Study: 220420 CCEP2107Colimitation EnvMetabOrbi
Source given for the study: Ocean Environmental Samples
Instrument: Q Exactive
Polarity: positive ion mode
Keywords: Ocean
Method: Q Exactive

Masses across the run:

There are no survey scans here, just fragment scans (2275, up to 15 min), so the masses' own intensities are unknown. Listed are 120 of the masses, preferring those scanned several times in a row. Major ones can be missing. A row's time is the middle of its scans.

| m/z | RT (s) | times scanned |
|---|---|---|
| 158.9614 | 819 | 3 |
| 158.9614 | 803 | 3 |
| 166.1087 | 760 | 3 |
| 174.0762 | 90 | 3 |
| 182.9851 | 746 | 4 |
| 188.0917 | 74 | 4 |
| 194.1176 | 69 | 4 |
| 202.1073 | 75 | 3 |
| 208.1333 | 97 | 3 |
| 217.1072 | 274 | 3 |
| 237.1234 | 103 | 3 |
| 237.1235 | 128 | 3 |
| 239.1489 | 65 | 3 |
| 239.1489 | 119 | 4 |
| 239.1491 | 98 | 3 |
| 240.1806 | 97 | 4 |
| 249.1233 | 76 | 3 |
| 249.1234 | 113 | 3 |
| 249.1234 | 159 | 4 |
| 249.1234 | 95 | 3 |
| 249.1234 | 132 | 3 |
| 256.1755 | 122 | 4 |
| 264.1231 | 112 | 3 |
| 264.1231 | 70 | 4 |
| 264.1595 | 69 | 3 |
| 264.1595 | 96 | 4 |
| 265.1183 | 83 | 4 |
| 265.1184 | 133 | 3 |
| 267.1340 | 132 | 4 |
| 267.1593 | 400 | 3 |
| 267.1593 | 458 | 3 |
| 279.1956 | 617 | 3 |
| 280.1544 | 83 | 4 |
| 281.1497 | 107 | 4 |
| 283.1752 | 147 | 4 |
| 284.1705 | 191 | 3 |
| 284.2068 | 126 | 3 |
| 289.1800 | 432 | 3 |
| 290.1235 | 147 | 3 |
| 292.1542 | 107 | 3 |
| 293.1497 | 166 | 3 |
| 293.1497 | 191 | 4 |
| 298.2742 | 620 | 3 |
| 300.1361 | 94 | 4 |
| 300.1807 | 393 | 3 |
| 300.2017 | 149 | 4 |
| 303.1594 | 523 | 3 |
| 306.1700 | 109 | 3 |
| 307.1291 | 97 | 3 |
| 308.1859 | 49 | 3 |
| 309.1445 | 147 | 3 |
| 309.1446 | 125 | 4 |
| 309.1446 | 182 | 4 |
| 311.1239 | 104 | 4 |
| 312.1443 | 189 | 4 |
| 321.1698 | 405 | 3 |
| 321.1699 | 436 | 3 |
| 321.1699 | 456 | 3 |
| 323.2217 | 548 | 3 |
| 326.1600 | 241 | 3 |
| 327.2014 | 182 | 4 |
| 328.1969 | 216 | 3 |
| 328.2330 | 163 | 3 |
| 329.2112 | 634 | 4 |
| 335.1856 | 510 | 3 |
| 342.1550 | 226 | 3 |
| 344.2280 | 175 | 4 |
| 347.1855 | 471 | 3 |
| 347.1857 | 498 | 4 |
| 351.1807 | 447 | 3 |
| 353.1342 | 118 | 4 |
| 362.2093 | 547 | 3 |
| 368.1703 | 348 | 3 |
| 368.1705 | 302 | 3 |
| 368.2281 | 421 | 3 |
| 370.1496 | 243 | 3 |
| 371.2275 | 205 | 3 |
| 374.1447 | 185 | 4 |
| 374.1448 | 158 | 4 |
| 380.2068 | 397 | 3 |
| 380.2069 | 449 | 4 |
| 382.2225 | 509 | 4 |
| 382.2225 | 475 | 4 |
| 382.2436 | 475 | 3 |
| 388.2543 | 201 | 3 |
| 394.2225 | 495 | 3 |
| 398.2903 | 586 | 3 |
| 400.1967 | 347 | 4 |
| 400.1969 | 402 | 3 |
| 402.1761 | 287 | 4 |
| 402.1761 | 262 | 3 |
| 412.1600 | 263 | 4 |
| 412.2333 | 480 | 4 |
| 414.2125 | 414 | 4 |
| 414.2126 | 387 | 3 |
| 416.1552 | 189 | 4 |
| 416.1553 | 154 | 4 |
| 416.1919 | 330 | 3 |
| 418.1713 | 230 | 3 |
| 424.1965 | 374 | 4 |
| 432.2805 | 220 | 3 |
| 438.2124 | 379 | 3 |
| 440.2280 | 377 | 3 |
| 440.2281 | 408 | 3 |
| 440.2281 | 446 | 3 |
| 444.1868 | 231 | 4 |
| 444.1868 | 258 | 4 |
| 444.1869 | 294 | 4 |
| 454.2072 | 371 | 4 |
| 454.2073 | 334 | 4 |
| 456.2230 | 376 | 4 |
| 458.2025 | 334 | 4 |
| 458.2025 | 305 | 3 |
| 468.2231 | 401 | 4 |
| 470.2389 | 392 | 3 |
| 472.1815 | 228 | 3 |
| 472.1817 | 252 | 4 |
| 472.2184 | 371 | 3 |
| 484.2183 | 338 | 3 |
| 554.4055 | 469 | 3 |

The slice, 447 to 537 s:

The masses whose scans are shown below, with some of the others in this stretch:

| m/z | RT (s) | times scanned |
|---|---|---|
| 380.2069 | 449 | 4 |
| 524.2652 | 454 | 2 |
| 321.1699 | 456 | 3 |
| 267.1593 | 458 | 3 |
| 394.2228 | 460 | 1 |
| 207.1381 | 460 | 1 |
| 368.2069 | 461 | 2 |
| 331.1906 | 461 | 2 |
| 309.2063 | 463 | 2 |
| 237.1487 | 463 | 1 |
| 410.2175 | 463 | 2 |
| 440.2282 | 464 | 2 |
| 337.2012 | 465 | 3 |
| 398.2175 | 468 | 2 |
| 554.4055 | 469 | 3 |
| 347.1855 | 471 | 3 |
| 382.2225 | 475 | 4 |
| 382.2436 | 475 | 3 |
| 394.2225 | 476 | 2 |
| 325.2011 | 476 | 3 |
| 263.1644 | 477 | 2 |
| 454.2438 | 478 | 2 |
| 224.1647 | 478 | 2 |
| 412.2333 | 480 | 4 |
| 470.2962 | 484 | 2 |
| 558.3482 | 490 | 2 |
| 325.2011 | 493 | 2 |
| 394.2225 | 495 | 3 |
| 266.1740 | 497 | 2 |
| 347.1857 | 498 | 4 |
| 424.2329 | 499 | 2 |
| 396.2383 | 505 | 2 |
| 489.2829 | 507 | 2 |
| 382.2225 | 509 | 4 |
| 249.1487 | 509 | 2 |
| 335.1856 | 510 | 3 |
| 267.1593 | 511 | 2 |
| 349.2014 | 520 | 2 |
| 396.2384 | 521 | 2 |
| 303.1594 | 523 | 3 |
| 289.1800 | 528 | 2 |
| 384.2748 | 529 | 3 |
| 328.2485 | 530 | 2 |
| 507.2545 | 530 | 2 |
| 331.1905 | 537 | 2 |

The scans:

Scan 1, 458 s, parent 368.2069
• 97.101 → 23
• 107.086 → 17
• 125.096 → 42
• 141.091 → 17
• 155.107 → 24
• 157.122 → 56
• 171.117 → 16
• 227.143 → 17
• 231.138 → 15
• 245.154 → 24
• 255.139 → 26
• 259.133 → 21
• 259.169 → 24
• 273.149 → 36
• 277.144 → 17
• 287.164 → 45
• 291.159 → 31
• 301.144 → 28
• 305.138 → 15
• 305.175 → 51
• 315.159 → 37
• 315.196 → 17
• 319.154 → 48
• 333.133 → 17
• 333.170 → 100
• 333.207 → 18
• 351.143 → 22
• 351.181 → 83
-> Ion C19H30NO6+, likely [M+NH4]+ of C19H26O6; structure open. (p = 0.97).
Fragment ions:
- m/z 97.101 C7H13+
- m/z 107.086 C8H11+
- m/z 125.096 C8H13O+
- m/z 141.091 C8H13O2+
- m/z 155.107 C9H15O2+
- m/z 157.122 C9H17O2+
- m/z 171.117 C13H15+
- m/z 227.143 C16H19O+
- m/z 231.138 C15H19O2+
- m/z 245.154 C16H21O2+
- m/z 255.139 C17H19O2+
- m/z 259.133 C16H19O3+
- m/z 259.169 C17H23O2+
- m/z 273.149 C17H21O3+
- m/z 277.144 C16H21O4+ (C3H9NO2 lost)
- m/z 287.164 C18H23O3+
- m/z 291.159 C17H23O4+ (C2H7NO2 lost)
- m/z 301.144 C18H21O4+
- m/z 305.138 C17H21O5+
- m/z 305.175 C18H25O4+ (CH5NO2 lost)
- m/z 315.159 C19H23O4+ (2 H2O + NH3 lost)
- m/z 319.154 C18H23O5+
- m/z 333.170 C19H25O5+ (H2O + NH3 lost)
- m/z 351.181 C19H27O6+ (NH3 lost)

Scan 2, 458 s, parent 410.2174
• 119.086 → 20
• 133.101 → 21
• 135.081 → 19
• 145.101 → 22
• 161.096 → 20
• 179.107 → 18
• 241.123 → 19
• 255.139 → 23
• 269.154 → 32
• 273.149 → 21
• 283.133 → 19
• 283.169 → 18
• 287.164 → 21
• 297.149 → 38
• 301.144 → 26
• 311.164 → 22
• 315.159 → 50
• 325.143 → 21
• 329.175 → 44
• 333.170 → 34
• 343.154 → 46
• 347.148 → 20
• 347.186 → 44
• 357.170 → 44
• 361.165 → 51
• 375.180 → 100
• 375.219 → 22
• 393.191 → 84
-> Ion C21H32NO7+, likely [M+NH4]+ of C21H28O7; structure open. (p = 0.95).
Fragment ions:
- m/z 119.086 C9H11+
- m/z 133.101 C10H13+
- m/z 135.081 C9H11O+
- m/z 145.101 C11H13+
- m/z 161.096 C11H13O+
- m/z 179.107 C11H15O2+
- m/z 269.154 C18H21O2+
- m/z 273.149 C17H21O3+
- m/z 283.133 C18H19O3+
- m/z 283.169 C19H23O2+
- m/z 287.164 C18H23O3+
- m/z 297.149 C19H21O3+
- m/z 301.144 C18H21O4+
- m/z 311.164 C20H23O3+
- m/z 315.159 C19H23O4+
- m/z 325.143 C20H21O4+
- m/z 329.175 C20H25O4+
- m/z 333.170 C19H25O5+ (C2H7NO2 lost)
- m/z 343.154 C20H23O5+
- m/z 347.186 C20H27O5+ (CH5NO2 lost)
- m/z 357.170 C21H25O5+ (2 H2O + NH3 lost)
- m/z 361.165 C20H25O6+
- m/z 375.180 C21H27O6+ (H2O + NH3 lost)
- m/z 393.191 C21H29O7+ (NH3 lost)

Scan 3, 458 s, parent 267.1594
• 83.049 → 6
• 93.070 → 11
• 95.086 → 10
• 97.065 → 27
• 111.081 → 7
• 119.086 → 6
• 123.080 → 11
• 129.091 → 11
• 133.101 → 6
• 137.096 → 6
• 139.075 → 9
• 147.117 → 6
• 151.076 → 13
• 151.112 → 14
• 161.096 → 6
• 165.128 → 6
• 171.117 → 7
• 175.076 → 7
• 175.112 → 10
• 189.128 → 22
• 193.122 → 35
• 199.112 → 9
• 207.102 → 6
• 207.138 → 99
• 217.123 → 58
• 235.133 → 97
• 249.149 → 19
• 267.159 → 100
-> The ion is C15H23O4+. (p = 1.00).
Fragment ions:
- m/z 83.049 C5H7O+
- m/z 93.070 C7H9+
- m/z 95.086 C7H11+
- m/z 97.065 C6H9O+
- m/z 111.081 C7H11O+
- m/z 119.086 C9H11+
- m/z 123.080 C8H11O+
- m/z 129.091 C7H13O2+
- m/z 133.101 C10H13+
- m/z 137.096 C9H13O+
- m/z 139.075 C8H11O2+
- m/z 147.117 C11H15+
- m/z 151.076 C9H11O2+
- m/z 151.112 C10H15O+
- m/z 161.096 C11H13O+
- m/z 165.128 C11H17O+
- m/z 171.117 C13H15+
- m/z 175.112 C12H15O+ (C3H8O3 lost)
- m/z 189.128 C13H17O+ (C2H6O3 lost)
- m/z 193.122 C12H17O2+ (C3H6O2 lost)
- m/z 199.112 C14H15O+
- m/z 207.102 C12H15O3+ (C3H8O lost)
- m/z 207.138 C13H19O2+ (C2H4O2 lost)
- m/z 217.123 C14H17O2+
- m/z 235.133 C14H19O3+ (CH4O lost)
- m/z 249.149 C15H21O3+ (H2O lost)
- m/z 267.159 C15H23O4+ (precursor)

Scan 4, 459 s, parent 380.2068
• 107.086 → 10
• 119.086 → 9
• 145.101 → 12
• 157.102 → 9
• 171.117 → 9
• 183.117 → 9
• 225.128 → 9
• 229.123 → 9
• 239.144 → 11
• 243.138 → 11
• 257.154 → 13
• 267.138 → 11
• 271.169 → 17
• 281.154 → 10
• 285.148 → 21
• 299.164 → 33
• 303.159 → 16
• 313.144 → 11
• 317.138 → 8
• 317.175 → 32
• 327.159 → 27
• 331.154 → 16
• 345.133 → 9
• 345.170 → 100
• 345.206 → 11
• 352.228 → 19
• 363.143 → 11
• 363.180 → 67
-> Ion C20H30NO6+, likely [M+NH4]+ of C20H26O6; structure open. (p = 0.97).
Fragment ions:
- m/z 107.086 C8H11+
- m/z 119.086 C9H11+
- m/z 145.101 C11H13+
- m/z 157.102 C12H13+
- m/z 171.117 C13H15+
- m/z 183.117 C14H15+
- m/z 229.123 C15H17O2+
- m/z 239.144 C17H19O+
- m/z 243.138 C16H19O2+
- m/z 257.154 C17H21O2+
- m/z 267.138 C18H19O2+
- m/z 271.169 C18H23O2+
- m/z 281.154 C19H21O2+
- m/z 285.148 C18H21O3+
- m/z 299.164 C19H23O3+
- m/z 303.159 C18H23O4+ (C2H7NO2 lost)
- m/z 313.144 C19H21O4+
- m/z 317.138 C18H21O5+
- m/z 317.175 C19H25O4+ (CH5NO2 lost)
- m/z 327.159 C20H23O4+ (2 H2O + NH3 lost)
- m/z 331.154 C19H23O5+
- m/z 345.170 C20H25O5+ (H2O + NH3 lost)
- m/z 363.180 C20H27O6+ (NH3 lost)

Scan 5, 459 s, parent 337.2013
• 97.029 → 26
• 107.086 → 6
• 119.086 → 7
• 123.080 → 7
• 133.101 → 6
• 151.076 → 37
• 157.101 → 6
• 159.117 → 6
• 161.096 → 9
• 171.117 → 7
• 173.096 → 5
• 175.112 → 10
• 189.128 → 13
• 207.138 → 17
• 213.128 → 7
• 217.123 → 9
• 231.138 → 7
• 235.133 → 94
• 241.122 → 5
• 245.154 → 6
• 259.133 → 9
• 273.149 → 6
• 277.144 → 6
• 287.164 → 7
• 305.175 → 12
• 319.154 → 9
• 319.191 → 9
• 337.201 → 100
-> The ion is C19H29O5+. (p = 1.00).
Fragment ions:
- m/z 97.029 C5H5O2+
- m/z 107.086 C8H11+
- m/z 119.086 C9H11+
- m/z 123.080 C8H11O+
- m/z 133.101 C10H13+
- m/z 151.076 C9H11O2+
- m/z 157.101 C12H13+
- m/z 159.117 C12H15+
- m/z 161.096 C11H13O+
- m/z 171.117 C13H15+
- m/z 173.096 C12H13O+
- m/z 175.112 C12H15O+
- m/z 189.128 C13H17O+
- m/z 207.138 C13H19O2+
- m/z 217.123 C14H17O2+
- m/z 231.138 C15H19O2+
- m/z 235.133 C14H19O3+
- m/z 241.122 C16H17O2+
- m/z 245.154 C16H21O2+ (C3H8O3 lost)
- m/z 259.133 C16H19O3+
- m/z 273.149 C17H21O3+
- m/z 277.144 C16H21O4+ (C3H8O lost)
- m/z 287.164 C18H23O3+
- m/z 305.175 C18H25O4+ (CH4O lost)
- m/z 319.191 C19H27O4+ (H2O lost)
- m/z 337.201 C19H29O5+ (precursor)

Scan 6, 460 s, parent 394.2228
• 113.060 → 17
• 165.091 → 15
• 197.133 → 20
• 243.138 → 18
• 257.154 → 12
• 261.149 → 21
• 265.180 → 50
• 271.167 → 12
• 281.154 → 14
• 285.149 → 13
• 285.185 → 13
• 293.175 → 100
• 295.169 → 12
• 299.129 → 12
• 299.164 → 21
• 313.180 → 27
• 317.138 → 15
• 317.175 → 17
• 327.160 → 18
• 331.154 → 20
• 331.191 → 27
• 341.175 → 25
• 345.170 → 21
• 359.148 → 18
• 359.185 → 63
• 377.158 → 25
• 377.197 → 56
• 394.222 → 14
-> Ion C21H32NO6+, likely [M+NH4]+ of C21H28O6; structure open. (p = 0.99).
Fragment ions:
- m/z 113.060 C6H9O2+
- m/z 165.091 C10H13O2+
- m/z 197.133 C15H17+
- m/z 243.138 C16H19O2+
- m/z 257.154 C17H21O2+
- m/z 261.149 C16H21O3+
- m/z 265.180 C16H25O3+
- m/z 281.154 C19H21O2+
- m/z 285.149 C18H21O3+
- m/z 285.185 C19H25O2+
- m/z 293.175 C17H25O4+
- m/z 295.169 C20H23O2+
- m/z 299.129 C18H19O4+
- m/z 299.164 C19H23O3+
- m/z 313.180 C20H25O3+
- m/z 317.138 C18H21O5+
- m/z 317.175 C19H25O4+ (C2H7NO2 lost)
- m/z 327.160 C20H23O4+
- m/z 331.154 C19H23O5+
- m/z 331.191 C20H27O4+ (CH5NO2 lost)
- m/z 341.175 C21H25O4+ (2 H2O + NH3 lost)
- m/z 345.170 C20H25O5+
- m/z 359.185 C21H27O5+ (H2O + NH3 lost)
- m/z 377.197 C21H29O6+ (NH3 lost)
- m/z 394.222 C21H32NO6+ (precursor)

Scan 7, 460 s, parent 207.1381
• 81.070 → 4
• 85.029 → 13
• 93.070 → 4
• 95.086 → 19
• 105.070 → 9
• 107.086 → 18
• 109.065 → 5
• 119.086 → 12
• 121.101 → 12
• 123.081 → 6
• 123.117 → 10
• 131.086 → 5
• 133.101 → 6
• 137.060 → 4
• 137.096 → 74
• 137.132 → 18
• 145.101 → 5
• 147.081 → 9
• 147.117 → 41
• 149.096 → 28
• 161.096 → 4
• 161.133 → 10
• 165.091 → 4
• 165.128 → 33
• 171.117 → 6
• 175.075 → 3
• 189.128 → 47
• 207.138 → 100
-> The ion is C13H19O2+. (p = 0.99).
Fragment ions:
- m/z 81.070 C6H9+
- m/z 85.029 C4H5O2+
- m/z 93.070 C7H9+
- m/z 95.086 C7H11+
- m/z 105.070 C8H9+
- m/z 107.086 C8H11+
- m/z 109.065 C7H9O+ (C6H10O lost)
- m/z 119.086 C9H11+ (C4H8O2 lost)
- m/z 121.101 C9H13+ (C4H6O2 lost)
- m/z 123.081 C8H11O+ (C5H8O lost)
- m/z 123.117 C9H15+ (C4H4O2 lost)
- m/z 131.086 C10H11+ (C3H8O2 lost)
- m/z 133.101 C10H13+ (C3H6O2 lost)
- m/z 137.060 C8H9O2+ (C5H10 lost)
- m/z 137.096 C9H13O+ (C4H6O lost)
- m/z 137.132 C10H17+ (C3H2O2 lost)
- m/z 145.101 C11H13+ (C2H6O2 lost)
- m/z 147.081 C10H11O+ (C3H8O lost)
- m/z 147.117 C11H15+ (C2H4O2 lost)
- m/z 149.096 C10H13O+ (C3H6O lost)
- m/z 161.096 C11H13O+ (C2H6O lost)
- m/z 161.133 C12H17+ (CH2O2 lost)
- m/z 165.091 C10H13O2+ (C3H6 lost)
- m/z 165.128 C11H17O+ (C2H2O lost)
- m/z 171.117 C13H15+ (2 H2O lost)
- m/z 189.128 C13H17O+ (H2O lost)
- m/z 207.138 C13H19O2+ (precursor)

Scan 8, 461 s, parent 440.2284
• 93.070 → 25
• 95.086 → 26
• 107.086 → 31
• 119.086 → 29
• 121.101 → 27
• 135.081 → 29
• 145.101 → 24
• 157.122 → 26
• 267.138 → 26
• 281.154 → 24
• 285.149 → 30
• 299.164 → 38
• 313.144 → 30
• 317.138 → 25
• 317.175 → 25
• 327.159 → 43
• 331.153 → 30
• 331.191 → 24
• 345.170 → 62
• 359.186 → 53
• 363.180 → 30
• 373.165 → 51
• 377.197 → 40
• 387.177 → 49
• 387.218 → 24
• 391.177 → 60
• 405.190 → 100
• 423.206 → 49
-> Ion C22H34NO8+, likely [M+NH4]+ of C22H30O8; structure open. (p = 0.98).
Fragment ions:
- m/z 93.070 C7H9+
- m/z 95.086 C7H11+
- m/z 107.086 C8H11+
- m/z 119.086 C9H11+
- m/z 121.101 C9H13+
- m/z 135.081 C9H11O+
- m/z 145.101 C11H13+
- m/z 157.122 C9H17O2+
- m/z 281.154 C19H21O2+
- m/z 299.164 C19H23O3+
- m/z 313.144 C19H21O4+
- m/z 317.175 C19H25O4+
- m/z 327.159 C20H23O4+
- m/z 331.191 C20H27O4+
- m/z 345.170 C20H25O5+
- m/z 359.186 C21H27O5+
- m/z 363.180 C20H27O6+ (C2H7NO2 lost)
- m/z 373.165 C21H25O6+
- m/z 377.197 C21H29O6+ (CH5NO2 lost)
- m/z 405.190 C22H29O7+ (H2O + NH3 lost)

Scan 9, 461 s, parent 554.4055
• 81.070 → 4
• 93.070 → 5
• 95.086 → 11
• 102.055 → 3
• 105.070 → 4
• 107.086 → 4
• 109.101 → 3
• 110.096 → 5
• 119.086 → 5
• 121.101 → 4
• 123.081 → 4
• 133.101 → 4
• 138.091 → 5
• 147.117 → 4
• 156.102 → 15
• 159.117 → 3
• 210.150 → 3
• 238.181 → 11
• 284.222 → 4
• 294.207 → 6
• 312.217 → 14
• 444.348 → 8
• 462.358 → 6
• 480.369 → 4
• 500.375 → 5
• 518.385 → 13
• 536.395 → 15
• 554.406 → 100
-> Ion C31H56NO7+, likely [M+H]+ of C31H55NO7; structure open. (p = 0.88).
Fragment ions:
- m/z 81.070 C6H9+
- m/z 93.070 C7H9+
- m/z 95.086 C7H11+
- m/z 102.055 C4H8NO2+
- m/z 105.070 C8H9+
- m/z 107.086 C8H11+
- m/z 109.101 C8H13+
- m/z 110.096 C7H12N+
- m/z 119.086 C9H11+
- m/z 121.101 C9H13+
- m/z 123.081 C8H11O+
- m/z 133.101 C10H13+
- m/z 138.091 C8H12NO+
- m/z 147.117 C11H15+
- m/z 156.102 C8H14NO2+
- m/z 159.117 C12H15+
- m/z 210.150 C12H20NO2+
- m/z 238.181 C14H24NO2+
- m/z 284.222 C16H30NO3+
- m/z 294.207 C17H28NO3+
- m/z 312.217 C17H30NO4+
- m/z 444.348 C28H46NO3+
- m/z 462.358 C28H48NO4+ (C3H8O3 lost)
- m/z 480.369 C28H50NO5+ (C3H6O2 lost)
- m/z 500.375 C31H50NO4+ (3 H2O lost)
- m/z 518.385 C31H52NO5+ (2 H2O lost)
- m/z 536.395 C31H54NO6+ (H2O lost)
- m/z 554.406 C31H56NO7+ (precursor)

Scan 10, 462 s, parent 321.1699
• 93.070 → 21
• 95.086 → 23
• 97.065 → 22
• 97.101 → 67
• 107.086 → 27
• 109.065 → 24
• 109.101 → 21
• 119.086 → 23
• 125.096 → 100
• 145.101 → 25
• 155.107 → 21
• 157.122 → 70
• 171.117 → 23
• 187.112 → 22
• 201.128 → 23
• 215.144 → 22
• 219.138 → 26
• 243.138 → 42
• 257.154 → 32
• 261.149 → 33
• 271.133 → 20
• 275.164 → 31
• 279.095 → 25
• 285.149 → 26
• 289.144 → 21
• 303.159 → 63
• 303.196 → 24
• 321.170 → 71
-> The ion is C18H25O5+. (p = 0.99).
Fragment ions:
- m/z 93.070 C7H9+
- m/z 95.086 C7H11+
- m/z 97.065 C6H9O+
- m/z 97.101 C7H13+
- m/z 107.086 C8H11+
- m/z 109.065 C7H9O+
- m/z 109.101 C8H13+
- m/z 119.086 C9H11+
- m/z 125.096 C8H13O+
- m/z 145.101 C11H13+
- m/z 155.107 C9H15O2+
- m/z 157.122 C9H17O2+
- m/z 171.117 C13H15+
- m/z 187.112 C13H15O+
- m/z 201.128 C14H17O+
- m/z 215.144 C15H19O+
- m/z 219.138 C14H19O2+
- m/z 243.138 C16H19O2+ (C2H6O3 lost)
- m/z 257.154 C17H21O2+ (CH2O2 + H2O lost)
- m/z 261.149 C16H21O3+ (C2H4O2 lost)
- m/z 271.133 C17H19O3+
- m/z 275.164 C17H23O3+ (CH2O2 lost)
- m/z 285.149 C18H21O3+ (2 H2O lost)
- m/z 289.144 C17H21O4+ (CH4O lost)
- m/z 303.159 C18H23O4+ (H2O lost)
- m/z 321.170 C18H25O5+ (precursor)

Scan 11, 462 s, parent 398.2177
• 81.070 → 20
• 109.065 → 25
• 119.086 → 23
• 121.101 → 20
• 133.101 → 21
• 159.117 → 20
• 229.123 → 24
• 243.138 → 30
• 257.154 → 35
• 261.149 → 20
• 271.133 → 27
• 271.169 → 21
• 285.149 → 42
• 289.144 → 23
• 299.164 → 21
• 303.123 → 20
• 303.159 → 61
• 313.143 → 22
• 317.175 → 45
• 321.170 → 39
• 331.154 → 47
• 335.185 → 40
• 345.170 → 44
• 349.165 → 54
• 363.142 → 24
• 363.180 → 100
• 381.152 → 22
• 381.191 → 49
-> Ion C20H32NO7+, likely [M+NH4]+ of C20H28O7; structure open. (p = 0.97).
Fragment ions:
- m/z 81.070 C6H9+
- m/z 109.065 C7H9O+
- m/z 119.086 C9H11+
- m/z 121.101 C9H13+
- m/z 133.101 C10H13+
- m/z 159.117 C12H15+
- m/z 257.154 C17H21O2+
- m/z 261.149 C16H21O3+
- m/z 271.133 C17H19O3+
- m/z 271.169 C18H23O2+
- m/z 285.149 C18H21O3+
- m/z 289.144 C17H21O4+
- m/z 299.164 C19H23O3+
- m/z 303.123 C17H19O5+
- m/z 303.159 C18H23O4+
- m/z 313.143 C19H21O4+
- m/z 317.175 C19H25O4+
- m/z 321.170 C18H25O5+ (C2H7NO2 lost)
- m/z 331.154 C19H23O5+
- m/z 335.185 C19H27O5+ (CH5NO2 lost)
- m/z 345.170 C20H25O5+ (2 H2O + NH3 lost)
- m/z 349.165 C19H25O6+
- m/z 363.180 C20H27O6+ (H2O + NH3 lost)
- m/z 381.191 C20H29O7+ (NH3 lost)

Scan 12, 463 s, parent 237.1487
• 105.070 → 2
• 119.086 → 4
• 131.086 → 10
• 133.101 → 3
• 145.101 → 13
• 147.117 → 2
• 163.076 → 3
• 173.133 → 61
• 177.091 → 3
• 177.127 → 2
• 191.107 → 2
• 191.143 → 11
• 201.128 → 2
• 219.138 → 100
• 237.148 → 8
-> Ion C14H21O3+, likely [M+H]+ of C14H20O3; structure open. (p = 0.97).
Fragment ions:
- m/z 131.086 C10H11+
- m/z 145.101 C11H13+ (C3H8O3 lost)
- m/z 173.133 C13H17+ (CH2O2 + H2O lost)
- m/z 191.143 C13H19O+ (CH2O2 lost)
- m/z 219.138 C14H19O2+ (H2O lost)
- m/z 237.148 C14H21O3+ (precursor)

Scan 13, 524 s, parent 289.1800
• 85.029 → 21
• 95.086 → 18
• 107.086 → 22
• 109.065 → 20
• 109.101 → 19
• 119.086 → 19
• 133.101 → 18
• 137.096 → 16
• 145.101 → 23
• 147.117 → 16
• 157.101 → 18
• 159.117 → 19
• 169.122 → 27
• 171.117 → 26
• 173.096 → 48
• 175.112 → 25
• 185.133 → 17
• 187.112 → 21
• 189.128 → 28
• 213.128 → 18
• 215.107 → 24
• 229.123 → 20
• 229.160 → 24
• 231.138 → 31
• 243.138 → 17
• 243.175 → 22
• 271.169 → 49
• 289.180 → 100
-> The ion is C18H25O3+. (p = 1.00).
Fragment ions:
- m/z 85.029 C4H5O2+
- m/z 95.086 C7H11+
- m/z 107.086 C8H11+
- m/z 109.065 C7H9O+
- m/z 109.101 C8H13+
- m/z 119.086 C9H11+
- m/z 133.101 C10H13+
- m/z 137.096 C9H13O+
- m/z 145.101 C11H13+
- m/z 147.117 C11H15+
- m/z 157.101 C12H13+
- m/z 159.117 C12H15+
- m/z 169.122 C10H17O2+
- m/z 171.117 C13H15+
- m/z 173.096 C12H13O+
- m/z 175.112 C12H15O+
- m/z 185.133 C14H17+
- m/z 187.112 C13H15O+
- m/z 189.128 C13H17O+
- m/z 213.128 C15H17O+ (C3H8O2 lost)
- m/z 215.107 C14H15O2+ (C4H10O lost)
- m/z 229.123 C15H17O2+ (C3H8O lost)
- m/z 231.138 C15H19O2+ (C3H6O lost)
- m/z 243.138 C16H19O2+ (C2H6O lost)
- m/z 243.175 C17H23O+ (CH2O2 lost)
- m/z 271.169 C18H23O2+ (H2O lost)
- m/z 289.180 C18H25O3+ (precursor)

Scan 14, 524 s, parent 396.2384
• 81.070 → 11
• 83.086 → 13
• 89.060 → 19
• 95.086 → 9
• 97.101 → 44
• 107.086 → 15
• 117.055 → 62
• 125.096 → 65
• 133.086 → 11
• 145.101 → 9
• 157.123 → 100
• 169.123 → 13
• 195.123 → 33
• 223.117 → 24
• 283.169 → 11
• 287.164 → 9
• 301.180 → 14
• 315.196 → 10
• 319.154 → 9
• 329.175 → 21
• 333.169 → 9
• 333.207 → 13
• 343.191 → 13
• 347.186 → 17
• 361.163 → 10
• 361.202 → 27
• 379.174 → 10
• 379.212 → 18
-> Ion C21H34NO6+, likely [M+NH4]+ of C21H30O6; structure open. (p = 0.99).
Fragment ions:
- m/z 81.070 C6H9+
- m/z 83.086 C6H11+
- m/z 95.086 C7H11+
- m/z 97.101 C7H13+
- m/z 107.086 C8H11+
- m/z 117.055 C5H9O3+
- m/z 125.096 C8H13O+
- m/z 145.101 C11H13+
- m/z 157.123 C9H17O2+
- m/z 169.123 C10H17O2+
- m/z 195.123 C8H19O5+
- m/z 223.117 C9H19O6+
- m/z 283.169 C19H23O2+
- m/z 287.164 C18H23O3+
- m/z 301.180 C19H25O3+
- m/z 315.196 C20H27O3+
- m/z 319.154 C18H23O5+
- m/z 329.175 C20H25O4+
- m/z 333.169 C19H25O5+
- m/z 333.207 C20H29O4+ (CH5NO2 lost)
- m/z 343.191 C21H27O4+ (2 H2O + NH3 lost)
- m/z 347.186 C20H27O5+
- m/z 361.202 C21H29O5+ (H2O + NH3 lost)
- m/z 379.212 C21H31O6+ (NH3 lost)

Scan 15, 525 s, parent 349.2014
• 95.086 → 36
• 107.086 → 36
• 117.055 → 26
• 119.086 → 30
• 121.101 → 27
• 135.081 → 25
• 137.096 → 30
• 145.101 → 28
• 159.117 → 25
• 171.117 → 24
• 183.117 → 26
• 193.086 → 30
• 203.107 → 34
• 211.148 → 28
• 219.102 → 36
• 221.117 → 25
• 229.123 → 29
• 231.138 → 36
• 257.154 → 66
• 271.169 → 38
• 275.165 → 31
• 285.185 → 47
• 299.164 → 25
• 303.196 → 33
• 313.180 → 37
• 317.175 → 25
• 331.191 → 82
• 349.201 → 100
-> The ion is C20H29O5+. (p = 1.00).
Fragment ions:
- m/z 95.086 C7H11+
- m/z 107.086 C8H11+
- m/z 117.055 C5H9O3+
- m/z 119.086 C9H11+
- m/z 121.101 C9H13+
- m/z 135.081 C9H11O+
- m/z 137.096 C9H13O+
- m/z 145.101 C11H13+
- m/z 159.117 C12H15+
- m/z 171.117 C13H15+
- m/z 183.117 C14H15+
- m/z 193.086 C11H13O3+
- m/z 203.107 C13H15O2+
- m/z 211.148 C16H19+
- m/z 219.102 C13H15O3+
- m/z 221.117 C13H17O3+
- m/z 229.123 C15H17O2+
- m/z 231.138 C15H19O2+
- m/z 257.154 C17H21O2+ (C3H8O3 lost)
- m/z 271.169 C18H23O2+ (C2H6O3 lost)
- m/z 275.165 C17H23O3+ (C3H6O2 lost)
- m/z 285.185 C19H25O2+ (CH2O2 + H2O lost)
- m/z 299.164 C19H23O3+
- m/z 303.196 C19H27O3+ (CH2O2 lost)
- m/z 313.180 C20H25O3+ (2 H2O lost)
- m/z 317.175 C19H25O4+ (CH4O lost)
- m/z 331.191 C20H27O4+ (H2O lost)
- m/z 349.201 C20H29O5+ (precursor)

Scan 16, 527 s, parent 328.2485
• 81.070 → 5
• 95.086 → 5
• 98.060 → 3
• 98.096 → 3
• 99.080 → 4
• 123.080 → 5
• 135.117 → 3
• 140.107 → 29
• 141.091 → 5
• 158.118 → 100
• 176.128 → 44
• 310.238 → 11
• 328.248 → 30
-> [M+H]+ of C18H33NO4; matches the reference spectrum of CC(C)CC1NC(=O)CCCCCCCC(C)OC(=O)CC1O.
Fragment ions:
- m/z 123.080 C8H11O+
- m/z 135.117 C10H15+
- m/z 140.107 C8H14NO+
- m/z 158.118 C8H16NO2+
- m/z 176.128 C8H18NO3+
- m/z 310.238 C18H32NO3+ (H2O lost)
- m/z 328.248 C18H34NO4+ (precursor)

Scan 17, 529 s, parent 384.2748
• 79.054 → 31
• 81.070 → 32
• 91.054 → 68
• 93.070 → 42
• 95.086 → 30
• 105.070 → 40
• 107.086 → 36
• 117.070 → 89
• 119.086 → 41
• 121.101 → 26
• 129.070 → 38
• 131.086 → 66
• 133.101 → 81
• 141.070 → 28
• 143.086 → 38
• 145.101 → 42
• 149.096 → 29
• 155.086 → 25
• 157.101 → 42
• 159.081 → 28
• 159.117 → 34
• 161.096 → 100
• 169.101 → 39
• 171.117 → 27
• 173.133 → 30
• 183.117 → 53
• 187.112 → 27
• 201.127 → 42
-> The ion is C21H38NO5+. (p = 0.99).
Fragment ions:
- m/z 79.054 C6H7+
- m/z 81.070 C6H9+
- m/z 91.054 C7H7+
- m/z 93.070 C7H9+
- m/z 95.086 C7H11+
- m/z 105.070 C8H9+
- m/z 107.086 C8H11+
- m/z 117.070 C9H9+
- m/z 119.086 C9H11+
- m/z 121.101 C9H13+
- m/z 129.070 C10H9+
- m/z 131.086 C10H11+
- m/z 133.101 C10H13+
- m/z 141.070 C11H9+
- m/z 143.086 C11H11+
- m/z 145.101 C11H13+
- m/z 149.096 C10H13O+
- m/z 155.086 C12H11+
- m/z 157.101 C12H13+
- m/z 159.081 C11H11O+
- m/z 159.117 C12H15+
- m/z 161.096 C11H13O+
- m/z 169.101 C13H13+
- m/z 171.117 C13H15+
- m/z 173.133 C13H17+
- m/z 183.117 C14H15+
- m/z 187.112 C13H15O+
- m/z 201.127 C14H17O+

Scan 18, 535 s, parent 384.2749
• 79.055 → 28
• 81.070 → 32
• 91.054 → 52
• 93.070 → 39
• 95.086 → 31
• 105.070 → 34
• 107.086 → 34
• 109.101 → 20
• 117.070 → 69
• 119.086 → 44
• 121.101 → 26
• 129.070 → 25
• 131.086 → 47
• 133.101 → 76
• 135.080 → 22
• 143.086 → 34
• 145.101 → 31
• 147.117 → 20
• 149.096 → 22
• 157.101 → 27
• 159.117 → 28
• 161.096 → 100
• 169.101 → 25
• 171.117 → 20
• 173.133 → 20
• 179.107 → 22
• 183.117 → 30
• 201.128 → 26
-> Ion C21H38NO5+, likely [M+NH4]+ of C21H34O5; structure open. (p = 0.97).
Fragment ions:
- m/z 79.055 C6H7+
- m/z 81.070 C6H9+
- m/z 91.054 C7H7+
- m/z 93.070 C7H9+
- m/z 95.086 C7H11+
- m/z 105.070 C8H9+
- m/z 107.086 C8H11+
- m/z 109.101 C8H13+
- m/z 117.070 C9H9+
- m/z 119.086 C9H11+
- m/z 121.101 C9H13+
- m/z 129.070 C10H9+
- m/z 131.086 C10H11+
- m/z 133.101 C10H13+
- m/z 135.080 C9H11O+
- m/z 143.086 C11H11+
- m/z 145.101 C11H13+
- m/z 147.117 C11H15+
- m/z 149.096 C10H13O+
- m/z 157.101 C12H13+
- m/z 159.117 C12H15+
- m/z 161.096 C11H13O+
- m/z 169.101 C13H13+
- m/z 171.117 C13H15+
- m/z 173.133 C13H17+
- m/z 179.107 C11H15O2+
- m/z 183.117 C14H15+
- m/z 201.128 C14H17O+

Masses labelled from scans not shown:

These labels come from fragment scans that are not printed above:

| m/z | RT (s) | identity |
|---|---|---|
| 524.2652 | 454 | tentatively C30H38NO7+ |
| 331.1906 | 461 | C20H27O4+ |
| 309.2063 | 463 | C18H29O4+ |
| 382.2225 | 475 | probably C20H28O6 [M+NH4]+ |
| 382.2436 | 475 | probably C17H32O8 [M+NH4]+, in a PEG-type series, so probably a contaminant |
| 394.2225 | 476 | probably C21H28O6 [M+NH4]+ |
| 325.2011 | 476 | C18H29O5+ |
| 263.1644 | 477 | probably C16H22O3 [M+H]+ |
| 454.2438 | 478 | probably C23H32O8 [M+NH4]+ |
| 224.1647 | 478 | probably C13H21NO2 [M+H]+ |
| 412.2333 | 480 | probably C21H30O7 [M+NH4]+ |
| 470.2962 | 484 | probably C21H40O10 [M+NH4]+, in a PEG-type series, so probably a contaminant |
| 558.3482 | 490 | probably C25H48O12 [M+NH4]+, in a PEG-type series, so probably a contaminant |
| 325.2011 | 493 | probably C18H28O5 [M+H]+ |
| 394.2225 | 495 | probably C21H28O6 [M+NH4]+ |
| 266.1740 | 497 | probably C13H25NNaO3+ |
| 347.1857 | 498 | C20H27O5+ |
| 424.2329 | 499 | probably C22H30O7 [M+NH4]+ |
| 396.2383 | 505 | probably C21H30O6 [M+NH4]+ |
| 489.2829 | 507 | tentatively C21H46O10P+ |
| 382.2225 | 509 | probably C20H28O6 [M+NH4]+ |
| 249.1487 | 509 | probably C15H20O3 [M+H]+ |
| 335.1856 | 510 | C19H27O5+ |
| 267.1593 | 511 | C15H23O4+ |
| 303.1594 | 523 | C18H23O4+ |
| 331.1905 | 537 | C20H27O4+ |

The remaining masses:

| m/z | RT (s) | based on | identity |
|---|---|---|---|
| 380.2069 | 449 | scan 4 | probably C20H26O6 [M+NH4]+ |
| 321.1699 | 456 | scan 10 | C18H25O5+ |
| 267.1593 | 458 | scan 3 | C15H23O4+ |
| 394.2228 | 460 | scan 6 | probably C21H28O6 [M+NH4]+ |
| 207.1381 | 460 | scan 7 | C13H19O2+ |
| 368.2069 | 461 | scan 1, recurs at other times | probably C19H26O6 [M+NH4]+ (perhaps background, or a peak's tail) |
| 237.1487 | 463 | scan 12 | probably C14H20O3 [M+H]+ |
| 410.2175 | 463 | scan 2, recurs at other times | probably C21H28O7 [M+NH4]+ (perhaps background, or a peak's tail) |
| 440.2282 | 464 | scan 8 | probably C22H30O8 [M+NH4]+ |
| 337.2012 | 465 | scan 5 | C19H29O5+ |
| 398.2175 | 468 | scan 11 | probably C20H28O7 [M+NH4]+ |
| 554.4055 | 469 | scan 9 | probably C31H55NO7 [M+H]+ |
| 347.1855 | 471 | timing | probably [M+H-H2O]+ of the molecule that gives 382.2225 (C20H28O6) |
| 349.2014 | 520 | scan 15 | C20H29O5+ |
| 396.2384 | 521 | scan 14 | probably C21H30O6 [M+NH4]+ |
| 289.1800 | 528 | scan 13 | C18H25O3+ |
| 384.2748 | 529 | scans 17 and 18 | probably C21H34O5 [M+NH4]+ |
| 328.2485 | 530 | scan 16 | putatively CC(C)CC1NC(=O)CCCCCCCC(C)OC(=O)CC1O, C18H33NO4 [M+H]+ |
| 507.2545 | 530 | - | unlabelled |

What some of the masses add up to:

- At 475 s, 2 masses probably come from one molecule, C20H28O6: 382.2225 [M+NH4]+ and 347.1855 [M+H-H2O]+.